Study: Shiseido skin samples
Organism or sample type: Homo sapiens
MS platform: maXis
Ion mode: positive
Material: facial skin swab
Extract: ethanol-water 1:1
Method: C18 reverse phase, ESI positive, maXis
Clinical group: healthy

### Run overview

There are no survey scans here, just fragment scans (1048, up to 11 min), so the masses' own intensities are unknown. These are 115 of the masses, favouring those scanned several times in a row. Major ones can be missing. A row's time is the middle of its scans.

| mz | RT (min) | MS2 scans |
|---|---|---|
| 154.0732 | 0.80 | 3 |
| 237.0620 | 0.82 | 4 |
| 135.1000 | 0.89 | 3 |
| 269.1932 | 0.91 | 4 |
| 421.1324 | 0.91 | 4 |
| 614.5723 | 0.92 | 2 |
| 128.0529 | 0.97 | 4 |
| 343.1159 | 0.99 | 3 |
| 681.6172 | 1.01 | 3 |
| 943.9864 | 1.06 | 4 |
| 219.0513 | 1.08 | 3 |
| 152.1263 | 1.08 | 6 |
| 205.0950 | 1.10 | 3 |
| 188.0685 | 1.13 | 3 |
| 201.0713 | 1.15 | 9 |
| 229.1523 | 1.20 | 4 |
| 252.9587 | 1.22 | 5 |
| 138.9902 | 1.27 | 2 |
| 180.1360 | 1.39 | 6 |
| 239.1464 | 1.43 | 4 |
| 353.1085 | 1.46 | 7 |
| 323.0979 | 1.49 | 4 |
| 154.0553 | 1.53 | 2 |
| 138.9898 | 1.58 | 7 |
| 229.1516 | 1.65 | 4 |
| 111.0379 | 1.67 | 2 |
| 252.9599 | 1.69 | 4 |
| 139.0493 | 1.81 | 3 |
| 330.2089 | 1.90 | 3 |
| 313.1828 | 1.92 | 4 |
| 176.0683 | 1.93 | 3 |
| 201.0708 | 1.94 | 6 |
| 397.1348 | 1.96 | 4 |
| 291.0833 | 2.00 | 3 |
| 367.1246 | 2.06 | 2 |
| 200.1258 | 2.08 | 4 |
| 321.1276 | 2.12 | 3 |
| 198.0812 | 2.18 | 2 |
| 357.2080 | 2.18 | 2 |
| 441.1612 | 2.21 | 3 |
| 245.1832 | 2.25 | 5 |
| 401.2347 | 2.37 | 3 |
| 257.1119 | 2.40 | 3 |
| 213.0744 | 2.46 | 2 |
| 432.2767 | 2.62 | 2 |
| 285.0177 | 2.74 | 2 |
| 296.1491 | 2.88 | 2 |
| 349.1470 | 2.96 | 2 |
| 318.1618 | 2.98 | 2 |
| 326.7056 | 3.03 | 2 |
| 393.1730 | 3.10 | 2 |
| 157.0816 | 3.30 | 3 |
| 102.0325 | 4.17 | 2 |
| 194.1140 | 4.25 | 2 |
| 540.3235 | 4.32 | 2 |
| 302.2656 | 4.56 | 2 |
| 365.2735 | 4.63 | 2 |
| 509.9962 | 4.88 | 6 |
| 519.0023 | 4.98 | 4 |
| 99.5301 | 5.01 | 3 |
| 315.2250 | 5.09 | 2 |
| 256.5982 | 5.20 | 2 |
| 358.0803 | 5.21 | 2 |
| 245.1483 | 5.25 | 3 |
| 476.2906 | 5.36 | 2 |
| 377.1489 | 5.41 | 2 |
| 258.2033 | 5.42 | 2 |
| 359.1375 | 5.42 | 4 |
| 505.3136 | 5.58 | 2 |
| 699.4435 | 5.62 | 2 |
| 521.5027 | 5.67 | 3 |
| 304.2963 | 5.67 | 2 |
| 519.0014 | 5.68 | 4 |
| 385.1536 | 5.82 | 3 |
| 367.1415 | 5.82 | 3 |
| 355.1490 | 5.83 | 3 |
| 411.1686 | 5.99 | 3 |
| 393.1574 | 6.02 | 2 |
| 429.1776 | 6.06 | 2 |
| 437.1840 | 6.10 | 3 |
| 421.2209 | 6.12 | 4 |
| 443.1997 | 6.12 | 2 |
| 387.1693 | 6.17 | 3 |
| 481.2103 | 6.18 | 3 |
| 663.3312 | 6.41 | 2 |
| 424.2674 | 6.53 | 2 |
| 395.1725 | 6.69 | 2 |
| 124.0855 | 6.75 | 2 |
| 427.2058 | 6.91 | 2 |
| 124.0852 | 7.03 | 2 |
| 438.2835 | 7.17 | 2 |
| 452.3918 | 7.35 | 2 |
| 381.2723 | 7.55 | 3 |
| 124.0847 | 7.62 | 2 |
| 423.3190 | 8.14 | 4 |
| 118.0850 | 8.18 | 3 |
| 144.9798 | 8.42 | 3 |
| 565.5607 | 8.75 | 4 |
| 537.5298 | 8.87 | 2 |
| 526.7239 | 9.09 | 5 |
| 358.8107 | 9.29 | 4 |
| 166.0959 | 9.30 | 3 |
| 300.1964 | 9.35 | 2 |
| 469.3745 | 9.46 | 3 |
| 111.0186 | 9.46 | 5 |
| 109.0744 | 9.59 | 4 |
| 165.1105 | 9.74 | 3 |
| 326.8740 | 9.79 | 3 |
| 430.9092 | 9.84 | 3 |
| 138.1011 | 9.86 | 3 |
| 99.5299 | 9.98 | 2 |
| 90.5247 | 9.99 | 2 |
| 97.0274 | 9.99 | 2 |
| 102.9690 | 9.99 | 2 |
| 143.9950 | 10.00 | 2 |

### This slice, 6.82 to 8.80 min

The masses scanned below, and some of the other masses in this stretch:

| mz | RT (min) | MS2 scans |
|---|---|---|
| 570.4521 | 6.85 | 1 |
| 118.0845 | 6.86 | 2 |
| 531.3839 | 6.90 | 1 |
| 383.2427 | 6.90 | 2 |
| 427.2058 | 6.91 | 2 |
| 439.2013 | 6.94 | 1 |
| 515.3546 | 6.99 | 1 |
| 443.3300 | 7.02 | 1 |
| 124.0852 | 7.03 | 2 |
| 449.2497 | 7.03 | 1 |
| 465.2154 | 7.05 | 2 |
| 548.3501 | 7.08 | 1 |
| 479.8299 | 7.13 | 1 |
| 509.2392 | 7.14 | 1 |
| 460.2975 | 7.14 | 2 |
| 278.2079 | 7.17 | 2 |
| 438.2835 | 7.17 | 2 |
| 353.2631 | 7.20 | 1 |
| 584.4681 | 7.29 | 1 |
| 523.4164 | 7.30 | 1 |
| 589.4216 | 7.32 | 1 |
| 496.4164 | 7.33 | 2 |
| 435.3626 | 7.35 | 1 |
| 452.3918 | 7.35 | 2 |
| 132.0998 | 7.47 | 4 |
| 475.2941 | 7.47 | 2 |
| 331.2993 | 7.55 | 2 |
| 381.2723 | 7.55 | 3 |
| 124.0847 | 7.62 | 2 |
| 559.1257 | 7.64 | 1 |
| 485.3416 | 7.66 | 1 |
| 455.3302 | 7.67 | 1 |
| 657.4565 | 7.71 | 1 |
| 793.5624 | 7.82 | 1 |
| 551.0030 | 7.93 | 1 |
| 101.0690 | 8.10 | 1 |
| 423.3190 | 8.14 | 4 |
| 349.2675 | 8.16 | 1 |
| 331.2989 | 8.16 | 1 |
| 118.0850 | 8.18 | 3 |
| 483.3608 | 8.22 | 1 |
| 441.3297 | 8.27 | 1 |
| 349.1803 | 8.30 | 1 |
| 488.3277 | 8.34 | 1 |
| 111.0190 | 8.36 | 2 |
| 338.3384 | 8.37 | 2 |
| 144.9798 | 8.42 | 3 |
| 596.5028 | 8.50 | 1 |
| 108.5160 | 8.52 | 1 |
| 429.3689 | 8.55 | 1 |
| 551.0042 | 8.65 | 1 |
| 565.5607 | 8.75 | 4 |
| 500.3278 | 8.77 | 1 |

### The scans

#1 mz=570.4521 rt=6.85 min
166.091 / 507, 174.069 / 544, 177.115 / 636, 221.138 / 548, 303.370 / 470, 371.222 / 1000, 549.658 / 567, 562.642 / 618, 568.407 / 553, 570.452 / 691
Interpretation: Tentative composition C29H64NO9+. A better scan would help confirm this.

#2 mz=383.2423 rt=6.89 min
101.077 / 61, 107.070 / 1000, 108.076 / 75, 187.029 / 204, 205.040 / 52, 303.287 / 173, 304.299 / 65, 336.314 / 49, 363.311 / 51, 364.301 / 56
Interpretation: Tentative composition C18H39O6S+. This ion alone may not settle the call. (p = 0.52).
Peak formulas, by exact mass: 303.287 C18H39O3+ (SO3 lost); 187.029 C4H11O6S+; 107.070 C4H11O3+

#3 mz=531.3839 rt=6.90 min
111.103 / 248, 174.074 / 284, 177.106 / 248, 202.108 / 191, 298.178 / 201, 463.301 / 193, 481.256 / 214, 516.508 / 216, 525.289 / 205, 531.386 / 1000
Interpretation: Tentative composition C27H56NaO8+. This ion alone may not settle the call. Much of the strong signal is not assigned to this ion.

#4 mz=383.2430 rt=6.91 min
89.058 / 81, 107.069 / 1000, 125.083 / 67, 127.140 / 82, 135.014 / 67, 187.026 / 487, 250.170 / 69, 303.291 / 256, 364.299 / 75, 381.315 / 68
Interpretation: [M+H]+ of C18H38O6S; probably 2-(2-tetradecoxyethoxy)ethyl hydrogen sulfate, CCCCCCCCCCCCCCOCCOCCOS(=O)(=O)O or a near isomer. (p = 0.73).
Peak formulas, by exact mass: 303.291 C18H39O3+ (SO3 lost); 107.069 C4H11O3+; 89.058 C4H9O2+

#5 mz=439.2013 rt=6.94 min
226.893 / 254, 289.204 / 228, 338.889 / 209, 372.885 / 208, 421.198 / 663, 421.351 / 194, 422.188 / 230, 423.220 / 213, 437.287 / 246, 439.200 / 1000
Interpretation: No formula scored well. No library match.

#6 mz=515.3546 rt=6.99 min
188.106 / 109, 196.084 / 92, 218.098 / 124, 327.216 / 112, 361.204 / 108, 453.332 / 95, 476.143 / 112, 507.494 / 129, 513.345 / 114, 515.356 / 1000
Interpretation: The ion is C26H52NaO8+. This ion alone may not settle the call.

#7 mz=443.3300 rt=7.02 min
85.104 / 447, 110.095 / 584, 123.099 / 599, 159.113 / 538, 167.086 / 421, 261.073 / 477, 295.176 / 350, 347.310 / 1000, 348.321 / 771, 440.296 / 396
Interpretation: Tentative composition C23H48NaO6+. This ion alone may not settle the call.

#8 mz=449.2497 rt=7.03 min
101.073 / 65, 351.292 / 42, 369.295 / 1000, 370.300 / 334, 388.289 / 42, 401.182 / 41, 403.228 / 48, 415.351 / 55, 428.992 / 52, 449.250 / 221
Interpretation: Tentatively 2-[2-(2-tetradecoxyethoxy)ethoxy]ethyl hydrogen sulfate, CCCCCCCCCCCCCCOCCOCCOCCOS(=O)(=O)O or a related isomer (C20H42O7S, [M+Na]+). A better scan would help confirm this. (p = 0.68).
Peak formulas, by exact mass: 449.250 C20H42NaO7S+ precursor; 369.295 C20H42NaO4+ (SO3 lost)

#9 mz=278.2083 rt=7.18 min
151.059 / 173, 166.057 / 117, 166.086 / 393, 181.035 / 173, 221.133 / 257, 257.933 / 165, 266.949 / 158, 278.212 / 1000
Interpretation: Tentative composition C17H28NO2+. A better scan would help confirm this.

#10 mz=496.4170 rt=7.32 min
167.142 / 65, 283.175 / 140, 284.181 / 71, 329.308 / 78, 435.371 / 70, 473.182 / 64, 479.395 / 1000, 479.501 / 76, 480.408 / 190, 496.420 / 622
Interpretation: Tentatively 3,6,9,12,15,18-Hexaoxadotriacontan-1-ol, CCCCCCCCCCCCCCOCCOCCOCCOCCOCCOCCO or a related isomer (C26H54O7, [M+NH4]+). A better scan would help confirm this. (p = 0.53).
Peak formulas, by exact mass: 496.420 C26H58NO7+ precursor; 479.395 C26H55O7+ (NH3 lost); 435.371 C24H51O6+ (C2H7NO lost); 283.175 C12H27O7+; 167.142 C11H19O+

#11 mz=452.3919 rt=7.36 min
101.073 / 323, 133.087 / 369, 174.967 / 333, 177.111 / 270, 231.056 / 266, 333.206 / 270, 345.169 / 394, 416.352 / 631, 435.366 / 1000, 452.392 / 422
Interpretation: The ion is C24H54NO6+. A better scan would help confirm this.

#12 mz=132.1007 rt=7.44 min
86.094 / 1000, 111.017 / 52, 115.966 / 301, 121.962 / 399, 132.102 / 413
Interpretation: Tentative composition C6H14NO2+.

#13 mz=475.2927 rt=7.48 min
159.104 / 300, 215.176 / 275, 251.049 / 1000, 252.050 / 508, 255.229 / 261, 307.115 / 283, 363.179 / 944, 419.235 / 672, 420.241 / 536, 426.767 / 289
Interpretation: The ion is C28H44O4P+. A better scan would help confirm this. Much of the strong signal is not assigned to this ion.

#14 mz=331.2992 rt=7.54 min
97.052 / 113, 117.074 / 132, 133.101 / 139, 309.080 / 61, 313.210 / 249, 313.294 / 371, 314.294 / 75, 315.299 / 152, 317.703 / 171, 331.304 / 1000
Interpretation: Tentative composition C23H39O+. This ion alone may not settle the call.

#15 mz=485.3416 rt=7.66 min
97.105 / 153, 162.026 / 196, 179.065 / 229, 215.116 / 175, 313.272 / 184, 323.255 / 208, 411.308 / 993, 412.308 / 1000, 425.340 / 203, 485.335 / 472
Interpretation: Candidate ion formulas, none certain: C26H49N2O4S+, score 0.16. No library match.

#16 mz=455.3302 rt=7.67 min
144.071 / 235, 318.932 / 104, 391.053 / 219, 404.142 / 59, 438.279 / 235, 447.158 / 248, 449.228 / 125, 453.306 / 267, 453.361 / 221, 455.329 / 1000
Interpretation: Tentative composition C24H48NaO6+. This ion alone may not settle the call. Much of the strong signal is not assigned to this ion.

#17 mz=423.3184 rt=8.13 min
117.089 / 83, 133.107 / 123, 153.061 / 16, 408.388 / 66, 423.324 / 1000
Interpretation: Tentative composition C27H44NaO2+. This ion alone may not settle the call.

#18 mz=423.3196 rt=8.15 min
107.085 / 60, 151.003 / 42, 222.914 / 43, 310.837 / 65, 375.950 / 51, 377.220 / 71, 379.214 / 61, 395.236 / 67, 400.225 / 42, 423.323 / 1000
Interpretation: Tentative composition C27H44NaO2+. This ion alone may not settle the call.

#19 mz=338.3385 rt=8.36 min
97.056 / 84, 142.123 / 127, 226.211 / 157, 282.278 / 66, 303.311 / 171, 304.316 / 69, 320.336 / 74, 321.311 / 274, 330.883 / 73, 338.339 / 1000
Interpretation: The ion is C22H44NO+. A better scan would help confirm this.

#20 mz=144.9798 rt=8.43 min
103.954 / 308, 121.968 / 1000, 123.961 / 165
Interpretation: Likely inorganic or metal-containing ion. A better scan would help confirm this. (p = 0.77)

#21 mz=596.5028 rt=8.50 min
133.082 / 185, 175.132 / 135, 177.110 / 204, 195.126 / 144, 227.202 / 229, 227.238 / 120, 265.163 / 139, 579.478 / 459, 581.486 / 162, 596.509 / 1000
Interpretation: Tentative composition C32H70NO8+. A better scan would help confirm this.

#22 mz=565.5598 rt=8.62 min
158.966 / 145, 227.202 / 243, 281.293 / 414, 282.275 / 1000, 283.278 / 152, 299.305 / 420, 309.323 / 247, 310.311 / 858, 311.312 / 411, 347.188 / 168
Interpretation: The ion is C36H73N2O2+.

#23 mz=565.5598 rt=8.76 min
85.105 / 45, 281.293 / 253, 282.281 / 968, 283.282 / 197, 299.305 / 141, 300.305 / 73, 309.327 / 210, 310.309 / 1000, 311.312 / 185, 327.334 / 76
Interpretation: [M+H]+ of C36H72N2O2; probably N-[2-(hexadecanoylamino)ethyl]octadecanamide, CCCCCCCCCCCCCCCCCC(=O)NCCNC(=O)CCCCCCCCCCCCCCC or a near isomer. (p = 0.73).
Peak formulas, by exact mass: 327.334 C20H43N2O+; 310.309 C20H40NO+; 309.327 C20H41N2+; 299.305 C18H39N2O+; 282.281 C18H36NO+; 281.293 C18H37N2+

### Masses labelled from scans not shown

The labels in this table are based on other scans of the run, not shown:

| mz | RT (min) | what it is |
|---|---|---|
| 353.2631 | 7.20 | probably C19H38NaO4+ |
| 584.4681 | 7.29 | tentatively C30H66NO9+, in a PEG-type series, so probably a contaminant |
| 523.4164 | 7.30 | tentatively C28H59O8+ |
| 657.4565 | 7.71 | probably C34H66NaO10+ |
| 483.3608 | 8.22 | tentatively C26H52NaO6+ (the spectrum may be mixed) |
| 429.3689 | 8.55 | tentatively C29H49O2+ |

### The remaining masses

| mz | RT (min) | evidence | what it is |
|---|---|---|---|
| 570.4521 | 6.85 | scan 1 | tentatively C29H64NO9+ |
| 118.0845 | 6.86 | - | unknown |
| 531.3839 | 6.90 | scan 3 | tentatively C27H56NaO8+ (the spectrum may be mixed) |
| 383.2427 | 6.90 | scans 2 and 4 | likely 2-(2-tetradecoxyethoxy)ethyl hydrogen sulfate or an isomer, C18H38O6S [M+H]+, usually a lab contaminant |
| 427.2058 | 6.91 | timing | probably [M+2Na-H]+ of the molecule that gives 383.2427 (C18H38O6S), usually a lab contaminant |
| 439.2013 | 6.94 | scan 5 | unknown |
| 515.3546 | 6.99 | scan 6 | probably C26H52NaO8+ |
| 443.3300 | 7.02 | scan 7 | tentatively C23H48NaO6+ |
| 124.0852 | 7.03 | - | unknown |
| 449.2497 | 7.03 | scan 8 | tentatively 2-[2-(2-tetradecoxyethoxy)ethoxy]ethyl hydrogen sulfate or an isomer, C20H42O7S [M+Na]+, usually a lab contaminant |
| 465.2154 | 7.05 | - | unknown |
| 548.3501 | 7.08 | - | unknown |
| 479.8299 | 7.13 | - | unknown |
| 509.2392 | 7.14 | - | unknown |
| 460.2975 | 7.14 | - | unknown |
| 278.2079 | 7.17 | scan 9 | tentatively C17H28NO2+ |
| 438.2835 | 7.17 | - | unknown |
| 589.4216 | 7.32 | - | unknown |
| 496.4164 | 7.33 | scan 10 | tentatively 3,6,9,12,15,18-Hexaoxadotriacontan-1-ol or an isomer, C26H54O7 [M+NH4]+, usually a lab contaminant |
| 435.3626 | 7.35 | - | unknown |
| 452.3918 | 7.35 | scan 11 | probably C24H54NO6+, in a PEG-type series, so probably a contaminant |
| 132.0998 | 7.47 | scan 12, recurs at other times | tentatively C6H14NO2+ (perhaps background, or a peak's tail) |
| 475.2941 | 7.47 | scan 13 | probably C28H44O4P+ (the spectrum may be mixed) |
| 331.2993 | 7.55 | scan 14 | tentatively C23H39O+ |
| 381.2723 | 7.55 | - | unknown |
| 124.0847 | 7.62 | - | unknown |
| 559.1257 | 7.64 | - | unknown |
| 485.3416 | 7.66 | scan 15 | unknown |
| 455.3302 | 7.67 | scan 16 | tentatively C24H48NaO6+ (the spectrum may be mixed), in a PEG-type series, so probably a contaminant |
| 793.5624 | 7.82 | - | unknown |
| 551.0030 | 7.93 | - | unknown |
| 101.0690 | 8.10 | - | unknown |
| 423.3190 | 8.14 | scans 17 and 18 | tentatively C27H44NaO2+ |
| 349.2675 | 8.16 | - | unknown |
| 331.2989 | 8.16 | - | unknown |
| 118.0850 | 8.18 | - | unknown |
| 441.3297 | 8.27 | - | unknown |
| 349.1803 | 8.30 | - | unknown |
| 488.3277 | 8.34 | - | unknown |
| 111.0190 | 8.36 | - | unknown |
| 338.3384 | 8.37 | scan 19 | probably C22H44NO+ |
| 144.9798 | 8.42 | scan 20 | probably an inorganic or metal-containing ion |
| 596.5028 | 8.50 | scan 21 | tentatively C32H70NO8+ |
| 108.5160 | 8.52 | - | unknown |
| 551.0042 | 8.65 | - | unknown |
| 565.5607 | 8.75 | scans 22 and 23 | likely N-[2-(hexadecanoylamino)ethyl]octadecanamide or an isomer, C36H72N2O2 [M+H]+, usually a lab contaminant |
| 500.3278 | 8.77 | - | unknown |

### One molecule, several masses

- At 6.90 min, 2 masses probably come from one molecule, likely 2-(2-tetradecoxyethoxy)ethyl hydrogen sulfate or an isomer (C18H38O6S), usually a lab contaminant: 383.2427 [M+H]+ and 427.2058 [M+2Na-H]+.